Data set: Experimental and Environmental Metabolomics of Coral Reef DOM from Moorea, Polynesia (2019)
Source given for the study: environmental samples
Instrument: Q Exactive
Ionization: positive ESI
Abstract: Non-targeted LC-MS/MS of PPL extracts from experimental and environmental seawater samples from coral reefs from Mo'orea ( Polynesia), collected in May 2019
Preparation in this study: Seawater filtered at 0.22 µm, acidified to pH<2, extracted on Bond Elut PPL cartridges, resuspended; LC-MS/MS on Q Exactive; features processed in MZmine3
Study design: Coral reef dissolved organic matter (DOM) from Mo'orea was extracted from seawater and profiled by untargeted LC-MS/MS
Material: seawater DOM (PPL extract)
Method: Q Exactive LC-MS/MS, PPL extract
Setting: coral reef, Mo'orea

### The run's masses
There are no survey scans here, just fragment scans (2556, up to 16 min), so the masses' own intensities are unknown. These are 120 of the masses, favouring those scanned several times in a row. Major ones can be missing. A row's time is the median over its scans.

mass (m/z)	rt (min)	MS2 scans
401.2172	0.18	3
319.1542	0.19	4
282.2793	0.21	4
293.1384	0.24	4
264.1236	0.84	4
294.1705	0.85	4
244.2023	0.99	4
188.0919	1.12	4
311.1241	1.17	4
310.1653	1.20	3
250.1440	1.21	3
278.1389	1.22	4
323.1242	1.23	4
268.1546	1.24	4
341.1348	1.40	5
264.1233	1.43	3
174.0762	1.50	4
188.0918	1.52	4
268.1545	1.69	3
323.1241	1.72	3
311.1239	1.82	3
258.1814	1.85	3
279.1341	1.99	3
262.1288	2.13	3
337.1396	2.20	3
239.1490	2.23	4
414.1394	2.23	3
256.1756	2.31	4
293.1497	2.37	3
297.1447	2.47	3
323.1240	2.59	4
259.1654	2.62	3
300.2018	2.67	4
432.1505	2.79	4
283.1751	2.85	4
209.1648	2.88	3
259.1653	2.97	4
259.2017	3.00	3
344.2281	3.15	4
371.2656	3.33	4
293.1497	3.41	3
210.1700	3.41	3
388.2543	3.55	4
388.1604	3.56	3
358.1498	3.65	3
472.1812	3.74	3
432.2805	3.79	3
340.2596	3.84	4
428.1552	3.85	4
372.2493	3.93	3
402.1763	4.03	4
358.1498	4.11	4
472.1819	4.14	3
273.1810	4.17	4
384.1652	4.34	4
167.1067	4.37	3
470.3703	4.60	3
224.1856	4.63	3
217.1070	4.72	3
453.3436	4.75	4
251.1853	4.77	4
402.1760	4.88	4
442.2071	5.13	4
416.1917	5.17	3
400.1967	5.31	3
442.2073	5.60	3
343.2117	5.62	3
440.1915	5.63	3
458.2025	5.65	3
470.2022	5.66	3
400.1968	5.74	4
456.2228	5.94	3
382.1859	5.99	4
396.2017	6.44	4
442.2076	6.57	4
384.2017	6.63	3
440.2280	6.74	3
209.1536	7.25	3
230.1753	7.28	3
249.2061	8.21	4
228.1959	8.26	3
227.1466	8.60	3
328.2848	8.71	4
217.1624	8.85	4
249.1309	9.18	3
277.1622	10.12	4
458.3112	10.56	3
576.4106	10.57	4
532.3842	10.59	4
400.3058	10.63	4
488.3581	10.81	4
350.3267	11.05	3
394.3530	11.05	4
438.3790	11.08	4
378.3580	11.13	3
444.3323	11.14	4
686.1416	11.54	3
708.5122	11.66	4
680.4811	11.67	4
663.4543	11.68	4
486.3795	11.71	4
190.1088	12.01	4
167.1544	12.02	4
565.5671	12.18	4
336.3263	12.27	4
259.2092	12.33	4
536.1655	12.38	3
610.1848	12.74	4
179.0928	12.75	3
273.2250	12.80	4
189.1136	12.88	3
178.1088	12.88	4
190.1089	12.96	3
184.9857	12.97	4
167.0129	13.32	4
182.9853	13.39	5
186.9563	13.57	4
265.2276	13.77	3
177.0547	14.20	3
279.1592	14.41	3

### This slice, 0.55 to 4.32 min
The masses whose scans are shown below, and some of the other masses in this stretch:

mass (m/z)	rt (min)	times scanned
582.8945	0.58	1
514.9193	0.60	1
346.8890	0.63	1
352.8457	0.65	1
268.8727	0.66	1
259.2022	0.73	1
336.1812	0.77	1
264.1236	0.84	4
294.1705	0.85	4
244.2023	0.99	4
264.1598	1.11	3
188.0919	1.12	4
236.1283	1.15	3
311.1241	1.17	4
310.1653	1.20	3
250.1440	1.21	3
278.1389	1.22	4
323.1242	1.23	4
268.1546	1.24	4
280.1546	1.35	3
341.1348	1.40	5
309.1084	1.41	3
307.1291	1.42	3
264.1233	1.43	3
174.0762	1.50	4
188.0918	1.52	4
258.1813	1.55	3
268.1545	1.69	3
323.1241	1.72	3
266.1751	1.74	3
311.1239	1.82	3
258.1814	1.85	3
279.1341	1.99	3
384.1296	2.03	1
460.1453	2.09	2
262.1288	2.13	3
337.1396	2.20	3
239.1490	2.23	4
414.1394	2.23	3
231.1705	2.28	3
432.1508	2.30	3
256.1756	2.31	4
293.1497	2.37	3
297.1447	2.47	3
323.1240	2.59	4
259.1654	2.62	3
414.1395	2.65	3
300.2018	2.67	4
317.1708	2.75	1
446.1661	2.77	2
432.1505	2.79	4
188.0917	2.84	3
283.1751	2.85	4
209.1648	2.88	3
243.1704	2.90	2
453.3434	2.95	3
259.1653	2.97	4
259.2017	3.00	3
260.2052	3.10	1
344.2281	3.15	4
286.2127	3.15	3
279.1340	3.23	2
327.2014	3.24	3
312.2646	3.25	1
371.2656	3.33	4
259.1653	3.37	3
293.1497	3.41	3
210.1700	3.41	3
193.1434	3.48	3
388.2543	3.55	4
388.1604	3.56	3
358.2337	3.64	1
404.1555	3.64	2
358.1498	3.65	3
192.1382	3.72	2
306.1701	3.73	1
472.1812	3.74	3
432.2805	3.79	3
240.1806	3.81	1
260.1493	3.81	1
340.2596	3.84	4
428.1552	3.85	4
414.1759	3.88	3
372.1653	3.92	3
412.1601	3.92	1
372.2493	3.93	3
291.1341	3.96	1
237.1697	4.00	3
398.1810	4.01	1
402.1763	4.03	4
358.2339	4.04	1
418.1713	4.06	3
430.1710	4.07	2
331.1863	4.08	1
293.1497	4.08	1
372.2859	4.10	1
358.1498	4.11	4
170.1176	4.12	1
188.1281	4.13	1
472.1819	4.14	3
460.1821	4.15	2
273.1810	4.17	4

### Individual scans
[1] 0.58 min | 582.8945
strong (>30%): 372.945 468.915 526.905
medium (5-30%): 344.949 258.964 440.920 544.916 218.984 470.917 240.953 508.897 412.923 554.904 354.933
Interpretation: Likely inorganic or metal-containing ion.

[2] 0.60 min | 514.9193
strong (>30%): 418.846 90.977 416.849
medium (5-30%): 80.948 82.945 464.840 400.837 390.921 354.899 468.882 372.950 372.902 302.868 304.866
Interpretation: Likely inorganic or metal-containing ion.

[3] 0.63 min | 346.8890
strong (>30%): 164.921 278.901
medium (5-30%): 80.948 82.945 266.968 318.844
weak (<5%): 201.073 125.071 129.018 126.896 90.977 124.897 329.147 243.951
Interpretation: Likely inorganic or metal-containing ion.

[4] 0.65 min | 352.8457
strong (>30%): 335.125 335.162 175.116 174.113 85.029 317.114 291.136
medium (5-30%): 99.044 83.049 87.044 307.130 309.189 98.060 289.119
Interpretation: Likely inorganic or metal-containing ion. This scan alone may not settle the call.

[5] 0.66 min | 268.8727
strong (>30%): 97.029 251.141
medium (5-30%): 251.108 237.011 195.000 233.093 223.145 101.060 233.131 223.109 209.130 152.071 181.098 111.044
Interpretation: Likely inorganic or metal-containing ion. This scan alone may not settle the call.

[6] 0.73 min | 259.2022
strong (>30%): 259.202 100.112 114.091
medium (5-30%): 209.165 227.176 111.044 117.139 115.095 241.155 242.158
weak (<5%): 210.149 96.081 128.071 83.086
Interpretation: [M+H]+ of C13H26N2O3; a weak lead is 7-(6-aminohexylamino)-7-oxoheptanoic acid, NCCCCCCNC(=O)CCCCCC(=O)O or something close to it.
Peaks: m/z 83.086 C6H11+; m/z 96.081 C6H10N+; m/z 100.112 C6H14N+; m/z 111.044 C6H7O2+; m/z 114.091 C6H12NO+; m/z 117.139 C6H17N2+; m/z 128.071 C6H10NO2+; m/z 209.165 C12H21N2O+; m/z 210.149 C12H20NO2+; m/z 227.176 C12H23N2O2+ (CH4O lost); m/z 259.202 C13H27N2O3+ (precursor)

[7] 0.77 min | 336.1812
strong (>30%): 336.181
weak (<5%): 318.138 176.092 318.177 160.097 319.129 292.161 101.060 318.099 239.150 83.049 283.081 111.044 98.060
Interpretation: Likely formula C18H25NO5 ([M+H]+, ion C18H26NO5+). This scan alone may not settle the call.
Peaks: m/z 83.049 C5H7O+; m/z 98.060 C5H8NO+; m/z 101.060 C5H9O2+; m/z 111.044 C6H7O2+; m/z 160.097 C7H14NO3+; m/z 176.092 C7H14NO4+; m/z 336.181 C18H26NO5+ (precursor)

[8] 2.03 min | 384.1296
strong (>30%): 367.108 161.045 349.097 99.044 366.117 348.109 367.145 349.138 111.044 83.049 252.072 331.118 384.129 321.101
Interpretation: Best ion formula, uncertain: C17H22NO9+. Another ion of the same compound would help confirm this.

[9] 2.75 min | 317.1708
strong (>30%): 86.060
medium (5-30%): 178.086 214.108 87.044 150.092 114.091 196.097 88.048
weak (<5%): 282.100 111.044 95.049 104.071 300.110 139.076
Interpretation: [M+H]+ of C14H24N2O6; a weak lead is 4-{5-[(3-carboxypropyl)carbamoyl]pentanamido}butanoic acid, O=C(O)CCCNC(=O)CCCCC(=O)NCCCC(=O)O or something close to it.
Peaks: m/z 86.060 C4H8NO+; m/z 87.044 C4H7O2+; m/z 111.044 C6H7O2+; m/z 114.091 C6H12NO+; m/z 150.092 C9H12NO+; m/z 196.097 C10H14NO3+; m/z 214.108 C10H16NO4+
Ranked candidates for C14H24N2O6 [M+H]+: 4-{5-[(3-carboxypropyl)carbamoyl]pentanamido}butanoic acid, O=C(O)CCCNC(=O)CCCCC(=O)NCCCC(=O)O 0.16; not listed 0.84

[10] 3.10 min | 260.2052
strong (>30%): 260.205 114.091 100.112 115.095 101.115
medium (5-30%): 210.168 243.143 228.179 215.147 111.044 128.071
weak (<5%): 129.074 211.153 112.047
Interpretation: Ion formula C13H27N2O3+; adduct and structure open. The selected precursor is its M+1 isotope peak.

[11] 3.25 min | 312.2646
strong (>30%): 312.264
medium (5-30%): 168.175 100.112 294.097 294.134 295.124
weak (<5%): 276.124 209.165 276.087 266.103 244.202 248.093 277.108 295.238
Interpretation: Ion formula C17H34N3O2+; adduct and structure open. This scan alone may not settle the call.
Peaks: m/z 100.112 C6H14N+; m/z 168.175 C11H22N+; m/z 209.165 C12H21N2O+; m/z 244.202 C12H26N3O2+ (C5H8 lost); m/z 295.238 C17H31N2O2+ (NH3 lost); m/z 312.264 C17H34N3O2+ (precursor)

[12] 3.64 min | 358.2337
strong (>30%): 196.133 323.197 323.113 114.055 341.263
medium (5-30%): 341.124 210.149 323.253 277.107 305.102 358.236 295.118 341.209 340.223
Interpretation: Likely formula C17H31N3O5 ([M+H]+, ion C17H32N3O5+).
Peaks: m/z 114.055 C5H8NO2+; m/z 196.133 C11H18NO2+; m/z 210.149 C12H20NO2+; m/z 323.197 C17H27N2O4+ (H2O + NH3 lost); m/z 340.223 C17H30N3O4+ (H2O lost); m/z 358.236 C17H32N3O5+ (precursor)

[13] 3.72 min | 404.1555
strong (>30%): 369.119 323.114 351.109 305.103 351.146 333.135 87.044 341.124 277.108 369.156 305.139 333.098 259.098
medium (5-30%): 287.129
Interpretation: Likely formula C17H22O10 ([M+NH4]+, ion C17H26NO10+).
Peaks: m/z 87.044 C4H7O2+; m/z 323.114 C16H19O7+; m/z 333.098 C17H17O7+; m/z 341.124 C16H21O8+ (CH5NO2 lost); m/z 351.109 C17H19O8+ (2 H2O + NH3 lost); m/z 369.119 C17H21O9+ (H2O + NH3 lost)

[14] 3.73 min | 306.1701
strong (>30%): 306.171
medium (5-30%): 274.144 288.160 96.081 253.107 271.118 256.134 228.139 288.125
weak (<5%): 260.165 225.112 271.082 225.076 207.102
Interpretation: Likely formula C17H23NO4 ([M+H]+, ion C17H24NO4+).
Peaks: m/z 96.081 C6H10N+; m/z 207.102 C12H15O3+ (C5H9NO lost); m/z 225.112 C12H17O4+ (C5H7N lost); m/z 228.139 C15H18NO+ (C2H6O3 lost); m/z 256.134 C16H18NO2+; m/z 260.165 C16H22NO2+ (CH2O2 lost); m/z 274.144 C16H20NO3+ (CH4O lost); m/z 288.160 C17H22NO3+ (H2O lost); m/z 306.171 C17H24NO4+ (precursor)

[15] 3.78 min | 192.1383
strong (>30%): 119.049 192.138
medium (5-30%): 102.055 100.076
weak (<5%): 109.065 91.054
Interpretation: Ion formula C12H18NO+; adduct and structure open.
Peaks: m/z 100.076 C5H10NO+ (C7H8 lost); m/z 119.049 C8H7O+ (C4H11N lost); m/z 192.138 C12H18NO+ (precursor)

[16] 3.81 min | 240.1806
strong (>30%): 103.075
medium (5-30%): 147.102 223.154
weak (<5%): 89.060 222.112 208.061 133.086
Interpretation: Best structure, with high confidence: Tetraglyme, COCCOCCOCCOCCOC (C10H22O5, [M+NH4]+). Likely class: Organooxygen compounds.
Peaks: m/z 103.075 C5H11O2+ (*CCOCCOC); m/z 147.102 C7H15O3+ (*CCOCCOCCOC); m/z 223.154 C10H23O5+ (NH3 lost)
Ranked candidates for C10H22O5 [M+NH4]+: Tetraglyme, COCCOCCOCCOCCOC 0.97; not listed 0.03

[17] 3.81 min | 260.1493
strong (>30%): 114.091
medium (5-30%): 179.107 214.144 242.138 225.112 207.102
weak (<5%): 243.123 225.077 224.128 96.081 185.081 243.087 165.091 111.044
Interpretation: Likely formula C12H21NO5 ([M+H]+, ion C12H22NO5+).
Peaks: m/z 114.091 C6H12NO+; m/z 179.107 C11H15O2+; m/z 207.102 C12H15O3+ (2 H2O + NH3 lost); m/z 214.144 C11H20NO3+ (CH2O2 lost); m/z 225.112 C12H17O4+ (H2O + NH3 lost); m/z 242.138 C12H20NO4+ (H2O lost); m/z 243.123 C12H19O5+ (NH3 lost)
Ranked candidates for C12H21NO5 [M+H]+: 6-(5-carboxypentylamino)-6-oxohexanoic acid, O=C(O)CCCCCNC(=O)CCCCC(=O)O 0.18; not listed 0.82

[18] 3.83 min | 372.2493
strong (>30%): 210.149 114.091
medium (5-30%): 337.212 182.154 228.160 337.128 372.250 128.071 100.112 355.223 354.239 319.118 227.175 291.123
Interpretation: Likely formula C18H33N3O5 ([M+H]+, ion C18H34N3O5+).
Peaks: m/z 100.112 C6H14N+; m/z 114.091 C6H12NO+; m/z 128.071 C6H10NO2+; m/z 182.154 C11H20NO+; m/z 210.149 C12H20NO2+; m/z 227.175 C12H23N2O2+; m/z 228.160 C12H22NO3+; m/z 337.212 C18H29N2O4+ (H2O + NH3 lost); m/z 354.239 C18H32N3O4+ (H2O lost); m/z 355.223 C18H31N2O5+ (NH3 lost); m/z 372.250 C18H34N3O5+ (precursor)

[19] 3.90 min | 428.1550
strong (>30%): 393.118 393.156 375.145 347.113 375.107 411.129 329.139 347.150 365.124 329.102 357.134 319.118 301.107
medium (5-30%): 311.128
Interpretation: Likely formula C19H22O10 ([M+NH4]+, ion C19H26NO10+).
Peaks: m/z 301.107 C17H17O5+; m/z 319.118 C17H19O6+; m/z 329.102 C18H17O6+; m/z 347.113 C18H19O7+; m/z 365.124 C18H21O8+ (CH5NO2 lost); m/z 375.107 C19H19O8+ (2 H2O + NH3 lost); m/z 393.118 C19H21O9+ (H2O + NH3 lost); m/z 411.129 C19H23O10+ (NH3 lost)

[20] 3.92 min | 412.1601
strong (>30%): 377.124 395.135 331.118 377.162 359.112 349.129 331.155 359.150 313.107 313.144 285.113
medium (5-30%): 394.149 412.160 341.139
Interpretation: Ion formula C19H26NO9+; adduct and structure open.
Peaks: m/z 285.113 C17H17O4+; m/z 313.107 C18H17O5+; m/z 331.118 C18H19O6+; m/z 349.129 C18H21O7+ (CH5NO2 lost); m/z 359.112 C19H19O7+ (2 H2O + NH3 lost); m/z 377.124 C19H21O8+ (H2O + NH3 lost); m/z 394.149 C19H24NO8+ (H2O lost); m/z 395.135 C19H23O9+ (NH3 lost); m/z 412.160 C19H26NO9+ (precursor)

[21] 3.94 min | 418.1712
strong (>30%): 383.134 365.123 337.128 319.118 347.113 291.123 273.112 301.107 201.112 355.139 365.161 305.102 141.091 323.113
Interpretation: Likely formula C18H24O10 ([M+NH4]+, ion C18H28NO10+).
Peaks: m/z 141.091 C8H13O2+; m/z 201.112 C10H17O4+; m/z 273.112 C16H17O4+; m/z 291.123 C16H19O5+; m/z 301.107 C17H17O5+; m/z 305.102 C16H17O6+; m/z 319.118 C17H19O6+; m/z 323.113 C16H19O7+; m/z 337.128 C17H21O7+; m/z 347.113 C18H19O7+; m/z 355.139 C17H23O8+ (CH5NO2 lost); m/z 365.123 C18H21O8+ (2 H2O + NH3 lost); m/z 383.134 C18H23O9+ (H2O + NH3 lost)

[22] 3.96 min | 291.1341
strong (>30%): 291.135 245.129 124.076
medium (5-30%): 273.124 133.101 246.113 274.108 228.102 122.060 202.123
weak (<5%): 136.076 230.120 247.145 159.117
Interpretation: Ion formula C15H19N2O4+; adduct and structure open.
Peaks: m/z 122.060 C7H8NO+; m/z 124.076 C7H10NO+; m/z 133.101 C10H13+; m/z 136.076 C8H10NO+; m/z 159.117 C12H15+; m/z 202.123 C13H16NO+ (C2H3NO3 lost); m/z 228.102 C14H14NO2+ (CH5NO2 lost); m/z 245.129 C14H17N2O2+ (CH2O2 lost); m/z 246.113 C14H16NO3+ (CH3NO lost); m/z 247.145 C14H19N2O2+ (CO2 lost); m/z 273.124 C15H17N2O3+ (H2O lost); m/z 274.108 C15H16NO4+ (NH3 lost); m/z 291.135 C15H19N2O4+ (precursor)

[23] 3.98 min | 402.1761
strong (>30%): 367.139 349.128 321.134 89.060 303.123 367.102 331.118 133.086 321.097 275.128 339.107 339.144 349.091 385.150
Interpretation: Likely formula C18H24O9 ([M+NH4]+, ion C18H28NO9+).
Peaks: m/z 89.060 C4H9O2+; m/z 133.086 C6H13O3+; m/z 275.128 C16H19O4+; m/z 303.123 C17H19O5+; m/z 321.097 C16H17O7+; m/z 321.134 C17H21O6+; m/z 331.118 C18H19O6+; m/z 339.107 C16H19O8+; m/z 339.144 C17H23O7+ (CH5NO2 lost); m/z 349.128 C18H21O7+ (2 H2O + NH3 lost); m/z 367.139 C18H23O8+ (H2O + NH3 lost); m/z 385.150 C18H25O9+ (NH3 lost)

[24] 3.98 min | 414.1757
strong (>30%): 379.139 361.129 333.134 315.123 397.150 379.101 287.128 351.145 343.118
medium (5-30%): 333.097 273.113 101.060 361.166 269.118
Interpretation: Likely formula C19H24O9 ([M+NH4]+, ion C19H28NO9+).
Peaks: m/z 101.060 C5H9O2+; m/z 269.118 C17H17O3+; m/z 273.113 C16H17O4+; m/z 287.128 C17H19O4+; m/z 315.123 C18H19O5+; m/z 333.097 C17H17O7+; m/z 333.134 C18H21O6+; m/z 343.118 C19H19O6+; m/z 351.145 C18H23O7+ (CH5NO2 lost); m/z 361.129 C19H21O7+ (2 H2O + NH3 lost); m/z 379.139 C19H23O8+ (H2O + NH3 lost); m/z 397.150 C19H25O9+ (NH3 lost)

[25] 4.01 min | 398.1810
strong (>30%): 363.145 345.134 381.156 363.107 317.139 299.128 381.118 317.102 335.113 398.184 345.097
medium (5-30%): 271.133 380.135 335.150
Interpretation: Likely formula C19H24O8 ([M+NH4]+, ion C19H28NO8+).
Peaks: m/z 271.133 C17H19O3+; m/z 299.128 C18H19O4+; m/z 317.102 C17H17O6+; m/z 317.139 C18H21O5+; m/z 335.113 C17H19O7+; m/z 345.134 C19H21O6+ (2 H2O + NH3 lost); m/z 363.145 C19H23O7+ (H2O + NH3 lost); m/z 398.184 C19H28NO8+ (precursor)

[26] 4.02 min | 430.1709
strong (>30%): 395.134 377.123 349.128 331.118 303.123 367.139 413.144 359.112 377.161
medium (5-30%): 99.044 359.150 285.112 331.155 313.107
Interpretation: Likely formula C19H24O10 ([M+NH4]+, ion C19H28NO10+).
Peaks: m/z 99.044 C5H7O2+; m/z 285.112 C17H17O4+; m/z 303.123 C17H19O5+; m/z 313.107 C18H17O5+; m/z 331.118 C18H19O6+; m/z 349.128 C18H21O7+; m/z 359.112 C19H19O7+; m/z 367.139 C18H23O8+ (CH5NO2 lost); m/z 377.123 C19H21O8+ (2 H2O + NH3 lost); m/z 395.134 C19H23O9+ (H2O + NH3 lost); m/z 413.144 C19H25O10+ (NH3 lost)

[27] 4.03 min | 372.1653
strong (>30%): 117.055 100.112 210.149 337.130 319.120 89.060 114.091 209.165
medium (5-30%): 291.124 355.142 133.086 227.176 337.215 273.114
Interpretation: Ion formula C17H26NO8+; adduct and structure open.
Peaks: m/z 89.060 C4H9O2+; m/z 117.055 C5H9O3+; m/z 133.086 C6H13O3+; m/z 210.149 C12H20NO2+

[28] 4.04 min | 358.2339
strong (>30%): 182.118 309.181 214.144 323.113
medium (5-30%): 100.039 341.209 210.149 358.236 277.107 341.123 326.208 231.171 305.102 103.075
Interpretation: Likely formula C17H31N3O5 ([M+H]+, ion C17H32N3O5+). This scan alone may not settle the call.
Peaks: m/z 100.039 C4H6NO2+; m/z 103.075 C5H11O2+; m/z 182.118 C10H16NO2+; m/z 210.149 C12H20NO2+; m/z 214.144 C11H20NO3+; m/z 231.171 C11H23N2O3+; m/z 309.181 C16H25N2O4+; m/z 326.208 C16H28N3O4+ (CH4O lost); m/z 358.236 C17H32N3O5+ (precursor)

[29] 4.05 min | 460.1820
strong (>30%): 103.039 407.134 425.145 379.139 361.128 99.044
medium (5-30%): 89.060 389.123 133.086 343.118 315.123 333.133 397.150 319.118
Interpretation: Likely formula C20H26O11 ([M+NH4]+, ion C20H30NO11+).
Peaks: m/z 89.060 C4H9O2+; m/z 99.044 C5H7O2+; m/z 103.039 C4H7O3+; m/z 133.086 C6H13O3+; m/z 315.123 C18H19O5+; m/z 319.118 C17H19O6+; m/z 333.133 C18H21O6+; m/z 343.118 C19H19O6+; m/z 361.128 C19H21O7+; m/z 379.139 C19H23O8+; m/z 389.123 C20H21O8+; m/z 397.150 C19H25O9+ (CH5NO2 lost); m/z 407.134 C20H23O9+ (2 H2O + NH3 lost); m/z 425.145 C20H25O10+ (H2O + NH3 lost)

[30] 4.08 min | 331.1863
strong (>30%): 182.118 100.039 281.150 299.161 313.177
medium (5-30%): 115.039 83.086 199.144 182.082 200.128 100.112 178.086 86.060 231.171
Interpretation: Likely formula C15H26N2O6 ([M+H]+, ion C15H27N2O6+).
Peaks: m/z 83.086 C6H11+; m/z 86.060 C4H8NO+; m/z 100.039 C4H6NO2+; m/z 100.112 C6H14N+; m/z 115.039 C5H7O3+; m/z 178.086 C10H12NO2+; m/z 182.082 C9H12NO3+; m/z 182.118 C10H16NO2+; m/z 199.144 C10H19N2O2+; m/z 200.128 C10H18NO3+; m/z 231.171 C11H23N2O3+; m/z 281.150 C14H21N2O4+; m/z 299.161 C14H23N2O5+ (CH4O lost); m/z 313.177 C15H25N2O5+ (H2O lost)

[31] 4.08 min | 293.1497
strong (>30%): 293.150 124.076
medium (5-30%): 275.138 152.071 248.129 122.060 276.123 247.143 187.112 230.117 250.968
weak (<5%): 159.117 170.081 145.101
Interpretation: Likely formula C15H20N2O4 ([M+H]+, ion C15H21N2O4+).
Peaks: m/z 122.060 C7H8NO+; m/z 124.076 C7H10NO+; m/z 145.101 C11H13+; m/z 152.071 C8H10NO2+; m/z 159.117 C12H15+; m/z 170.081 C8H12NO3+; m/z 187.112 C13H15O+; m/z 230.117 C14H16NO2+ (CH5NO2 lost); m/z 247.143 C14H19N2O2+ (CH2O2 lost); m/z 248.129 C14H18NO3+ (CH3NO lost); m/z 275.138 C15H19N2O3+ (H2O lost); m/z 276.123 C15H18NO4+ (NH3 lost); m/z 293.150 C15H21N2O4+ (precursor)

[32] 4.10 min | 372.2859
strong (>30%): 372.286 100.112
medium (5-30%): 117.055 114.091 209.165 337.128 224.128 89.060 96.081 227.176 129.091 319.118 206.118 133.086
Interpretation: Likely formula C19H37N3O4 ([M+H]+, ion C19H38N3O4+).
Peaks: m/z 96.081 C6H10N+; m/z 100.112 C6H14N+; m/z 114.091 C6H12NO+; m/z 117.055 C5H9O3+; m/z 129.091 C7H13O2+; m/z 209.165 C12H21N2O+; m/z 227.176 C12H23N2O2+; m/z 372.286 C19H38N3O4+ (precursor)

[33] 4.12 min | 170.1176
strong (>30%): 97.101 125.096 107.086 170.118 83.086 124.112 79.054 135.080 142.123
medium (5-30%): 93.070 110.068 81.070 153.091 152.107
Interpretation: Ion formula C9H16NO2+; adduct and structure open.
Peaks: m/z 79.054 C6H7+ (C3H9NO2 lost); m/z 81.070 C6H9+ (C3H7NO2 lost); m/z 83.086 C6H11+ (C3H5NO2 lost); m/z 93.070 C7H9+ (C2H7NO2 lost); m/z 97.101 C7H13+ (C2H3NO2 lost); m/z 107.086 C8H11+ (CH5NO2 lost); m/z 124.112 C8H14N+ (CH2O2 lost); m/z 125.096 C8H13O+ (CH3NO lost); m/z 135.080 C9H11O+ (H2O + NH3 lost); m/z 142.123 C8H16NO+ (CO lost); m/z 152.107 C9H14NO+ (H2O lost); m/z 153.091 C9H13O2+ (NH3 lost); m/z 170.118 C9H16NO2+ (precursor)

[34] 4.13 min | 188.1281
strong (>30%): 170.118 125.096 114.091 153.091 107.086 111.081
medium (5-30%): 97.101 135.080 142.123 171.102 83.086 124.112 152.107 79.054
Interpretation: Tentatively 9-amino-9-oxononanoic acid, NC(=O)CCCCCCCC(=O)O (C9H17NO3, [M+H]+).
Peaks: m/z 79.054 C6H7+; m/z 83.086 C6H11+; m/z 97.101 C7H13+ (C2H5NO3 lost); m/z 107.086 C8H11+; m/z 111.081 C7H11O+ (C2H7NO2 lost); m/z 114.091 C6H12NO+ (C3H6O2 lost); m/z 124.112 C8H14N+ (CH2O2 + H2O lost); m/z 125.096 C8H13O+ (CH5NO2 lost); m/z 135.080 C9H11O+ (2 H2O + NH3 lost); m/z 142.123 C8H16NO+ (CH2O2 lost); m/z 152.107 C9H14NO+ (2 H2O lost); m/z 153.091 C9H13O2+ (H2O + NH3 lost); m/z 170.118 C9H16NO2+ (H2O lost); m/z 171.102 C9H15O3+ (NH3 lost)
Ranked candidates for C9H17NO3 [M+H]+: 9-amino-9-oxononanoic acid, NC(=O)CCCCCCCC(=O)O 0.52; 8-amino-7-oxononanoic acid, CC(N)C(=O)CCCCCC(=O)O 0.07; 8-amino-2-methyl-8-oxooctanoic acid, CC(CCCCCC(N)=O)C(=O)O 0.05; not listed 0.36

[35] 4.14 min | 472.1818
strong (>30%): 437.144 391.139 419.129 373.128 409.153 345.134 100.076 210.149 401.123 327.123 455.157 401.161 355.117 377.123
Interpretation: Ion formula C21H30NO11+; adduct and structure open.
Peaks: m/z 210.149 C12H20NO2+; m/z 327.123 C19H19O5+; m/z 345.134 C19H21O6+; m/z 355.117 C20H19O6+; m/z 373.128 C20H21O7+; m/z 377.123 C19H21O8+; m/z 391.139 C20H23O8+; m/z 401.123 C21H21O8+; m/z 437.144 C21H25O10+ (H2O + NH3 lost)

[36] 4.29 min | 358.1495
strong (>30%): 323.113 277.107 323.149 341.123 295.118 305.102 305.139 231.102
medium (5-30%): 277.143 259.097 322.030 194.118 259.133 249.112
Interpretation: Ion formula C16H24NO8+; adduct and structure open.
Peaks: m/z 194.118 C11H16NO2+; m/z 231.102 C14H15O3+; m/z 249.112 C14H17O4+; m/z 259.097 C15H15O4+; m/z 277.107 C15H17O5+; m/z 295.118 C15H19O6+ (CH5NO2 lost); m/z 305.102 C16H17O6+ (2 H2O + NH3 lost); m/z 323.113 C16H19O7+ (H2O + NH3 lost); m/z 341.123 C16H21O8+ (NH3 lost)

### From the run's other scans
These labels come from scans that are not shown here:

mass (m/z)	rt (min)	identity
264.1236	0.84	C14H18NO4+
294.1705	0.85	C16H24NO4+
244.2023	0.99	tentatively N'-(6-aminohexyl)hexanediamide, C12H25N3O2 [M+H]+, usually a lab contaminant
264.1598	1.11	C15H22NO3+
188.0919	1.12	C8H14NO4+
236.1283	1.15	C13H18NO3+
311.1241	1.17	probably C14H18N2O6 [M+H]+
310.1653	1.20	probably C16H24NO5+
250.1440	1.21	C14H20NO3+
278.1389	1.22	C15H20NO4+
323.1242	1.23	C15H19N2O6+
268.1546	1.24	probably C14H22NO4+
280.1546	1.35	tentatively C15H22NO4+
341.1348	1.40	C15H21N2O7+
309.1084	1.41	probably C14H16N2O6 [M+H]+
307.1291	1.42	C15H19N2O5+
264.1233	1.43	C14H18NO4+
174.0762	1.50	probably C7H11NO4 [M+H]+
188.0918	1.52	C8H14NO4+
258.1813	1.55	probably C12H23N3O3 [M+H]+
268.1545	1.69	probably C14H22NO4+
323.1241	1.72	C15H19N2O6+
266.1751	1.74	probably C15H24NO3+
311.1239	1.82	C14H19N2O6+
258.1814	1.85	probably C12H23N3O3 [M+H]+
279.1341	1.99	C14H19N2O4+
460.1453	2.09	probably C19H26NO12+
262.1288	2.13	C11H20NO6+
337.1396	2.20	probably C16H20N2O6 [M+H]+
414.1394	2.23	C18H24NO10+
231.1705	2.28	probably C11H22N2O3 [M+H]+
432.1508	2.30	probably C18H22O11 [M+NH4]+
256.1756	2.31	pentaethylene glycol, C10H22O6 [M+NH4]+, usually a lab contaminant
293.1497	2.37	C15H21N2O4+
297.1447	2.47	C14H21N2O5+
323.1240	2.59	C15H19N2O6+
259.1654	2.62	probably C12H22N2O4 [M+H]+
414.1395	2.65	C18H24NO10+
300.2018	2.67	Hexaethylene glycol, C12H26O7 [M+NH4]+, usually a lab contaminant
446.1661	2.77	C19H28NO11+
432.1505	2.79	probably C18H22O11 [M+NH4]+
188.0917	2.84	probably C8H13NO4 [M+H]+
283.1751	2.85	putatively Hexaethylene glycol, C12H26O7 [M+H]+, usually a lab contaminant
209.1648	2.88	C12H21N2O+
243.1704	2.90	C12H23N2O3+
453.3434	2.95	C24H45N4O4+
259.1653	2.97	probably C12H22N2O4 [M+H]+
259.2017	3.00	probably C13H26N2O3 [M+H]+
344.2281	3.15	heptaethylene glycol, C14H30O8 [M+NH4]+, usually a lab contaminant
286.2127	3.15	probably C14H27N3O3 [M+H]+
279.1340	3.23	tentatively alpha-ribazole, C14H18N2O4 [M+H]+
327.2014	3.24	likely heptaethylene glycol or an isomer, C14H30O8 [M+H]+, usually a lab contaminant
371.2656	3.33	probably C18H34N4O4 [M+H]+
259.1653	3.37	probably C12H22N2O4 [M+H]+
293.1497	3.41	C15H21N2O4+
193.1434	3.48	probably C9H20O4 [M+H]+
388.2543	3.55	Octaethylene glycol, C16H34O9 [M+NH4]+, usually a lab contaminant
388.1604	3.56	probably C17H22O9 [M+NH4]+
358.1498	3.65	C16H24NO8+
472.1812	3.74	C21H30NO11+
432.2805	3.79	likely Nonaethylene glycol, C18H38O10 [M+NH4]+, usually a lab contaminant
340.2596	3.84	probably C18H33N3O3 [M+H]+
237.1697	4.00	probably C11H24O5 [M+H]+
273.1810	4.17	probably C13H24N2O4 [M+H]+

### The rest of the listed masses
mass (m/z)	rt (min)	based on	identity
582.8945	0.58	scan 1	probably an inorganic or metal-containing ion
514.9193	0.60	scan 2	probably an inorganic or metal-containing ion
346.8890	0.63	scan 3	probably an inorganic or metal-containing ion
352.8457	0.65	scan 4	probably an inorganic or metal-containing ion
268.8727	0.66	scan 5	probably an inorganic or metal-containing ion
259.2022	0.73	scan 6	tentatively 7-(6-aminohexylamino)-7-oxoheptanoic acid or an isomer, C13H26N2O3 [M+H]+, usually a lab contaminant
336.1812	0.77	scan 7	probably C18H25NO5 [M+H]+
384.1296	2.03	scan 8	tentatively C17H22NO9+
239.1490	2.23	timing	probably [M+H]+ of the molecule that gives 256.1756 (pentaethylene glycol), usually a lab contaminant
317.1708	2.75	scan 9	tentatively 4-{5-[(3-carboxypropyl)carbamoyl]pentanamido}butanoic acid or an isomer, C14H24N2O6 [M+H]+
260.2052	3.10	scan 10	perhaps an isotope peak of C13H27N2O3+
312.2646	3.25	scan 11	probably C17H34N3O2+
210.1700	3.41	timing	probably [M+NH4]+ of the molecule that gives 193.1434 (C9H20O4)
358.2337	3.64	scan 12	probably C17H31N3O5 [M+H]+
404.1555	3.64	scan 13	probably C17H22O10 [M+NH4]+
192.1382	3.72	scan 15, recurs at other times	C12H18NO+ (perhaps background, or a peak's tail)
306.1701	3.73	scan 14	probably C17H23NO4 [M+H]+
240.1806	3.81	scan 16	Tetraglyme, C10H22O5 [M+NH4]+, usually a lab contaminant
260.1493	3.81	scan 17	probably C12H21NO5 [M+H]+
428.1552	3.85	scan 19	probably C19H22O10 [M+NH4]+
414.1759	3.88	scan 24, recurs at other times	probably C19H24O9 [M+NH4]+ (perhaps background, or a peak's tail)
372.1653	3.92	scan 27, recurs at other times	C17H26NO8+ (perhaps background, or a peak's tail)
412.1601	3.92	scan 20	C19H26NO9+
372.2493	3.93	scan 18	probably C18H33N3O5 [M+H]+
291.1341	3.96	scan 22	C15H19N2O4+
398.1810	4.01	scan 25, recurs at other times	probably C19H24O8 [M+NH4]+ (perhaps background, or a peak's tail)
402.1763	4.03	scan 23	probably C18H24O9 [M+NH4]+
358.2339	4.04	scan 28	probably C17H31N3O5 [M+H]+
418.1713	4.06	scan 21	probably C18H24O10 [M+NH4]+
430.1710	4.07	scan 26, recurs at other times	probably C19H24O10 [M+NH4]+ (perhaps background, or a peak's tail)
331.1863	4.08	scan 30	probably C15H26N2O6 [M+H]+
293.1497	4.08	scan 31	probably C15H20N2O4 [M+H]+
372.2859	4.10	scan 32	probably C19H37N3O4 [M+H]+
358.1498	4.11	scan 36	C16H24NO8+
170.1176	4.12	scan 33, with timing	probably [M+H-H2O]+ of the molecule that gives 188.1281 (tentatively 9-amino-9-oxononanoic acid)
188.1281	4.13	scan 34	tentatively 9-amino-9-oxononanoic acid, C9H17NO3 [M+H]+
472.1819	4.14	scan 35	C21H30NO11+
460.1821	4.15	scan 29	probably C20H26O11 [M+NH4]+

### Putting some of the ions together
- At 2.31 min, 2 masses probably come from one molecule, pentaethylene glycol (C10H22O6), usually a lab contaminant: 256.1756 [M+NH4]+ and 239.1490 [M+H]+.
- At 3.48 min, 2 masses probably come from one molecule, C9H20O4: 193.1434 [M+H]+ and 210.1700 [M+NH4]+.
- At 4.13 min, 2 masses probably come from one molecule, tentatively 9-amino-9-oxononanoic acid (C9H17NO3): 188.1281 [M+H]+ and 170.1176 [M+H-H2O]+.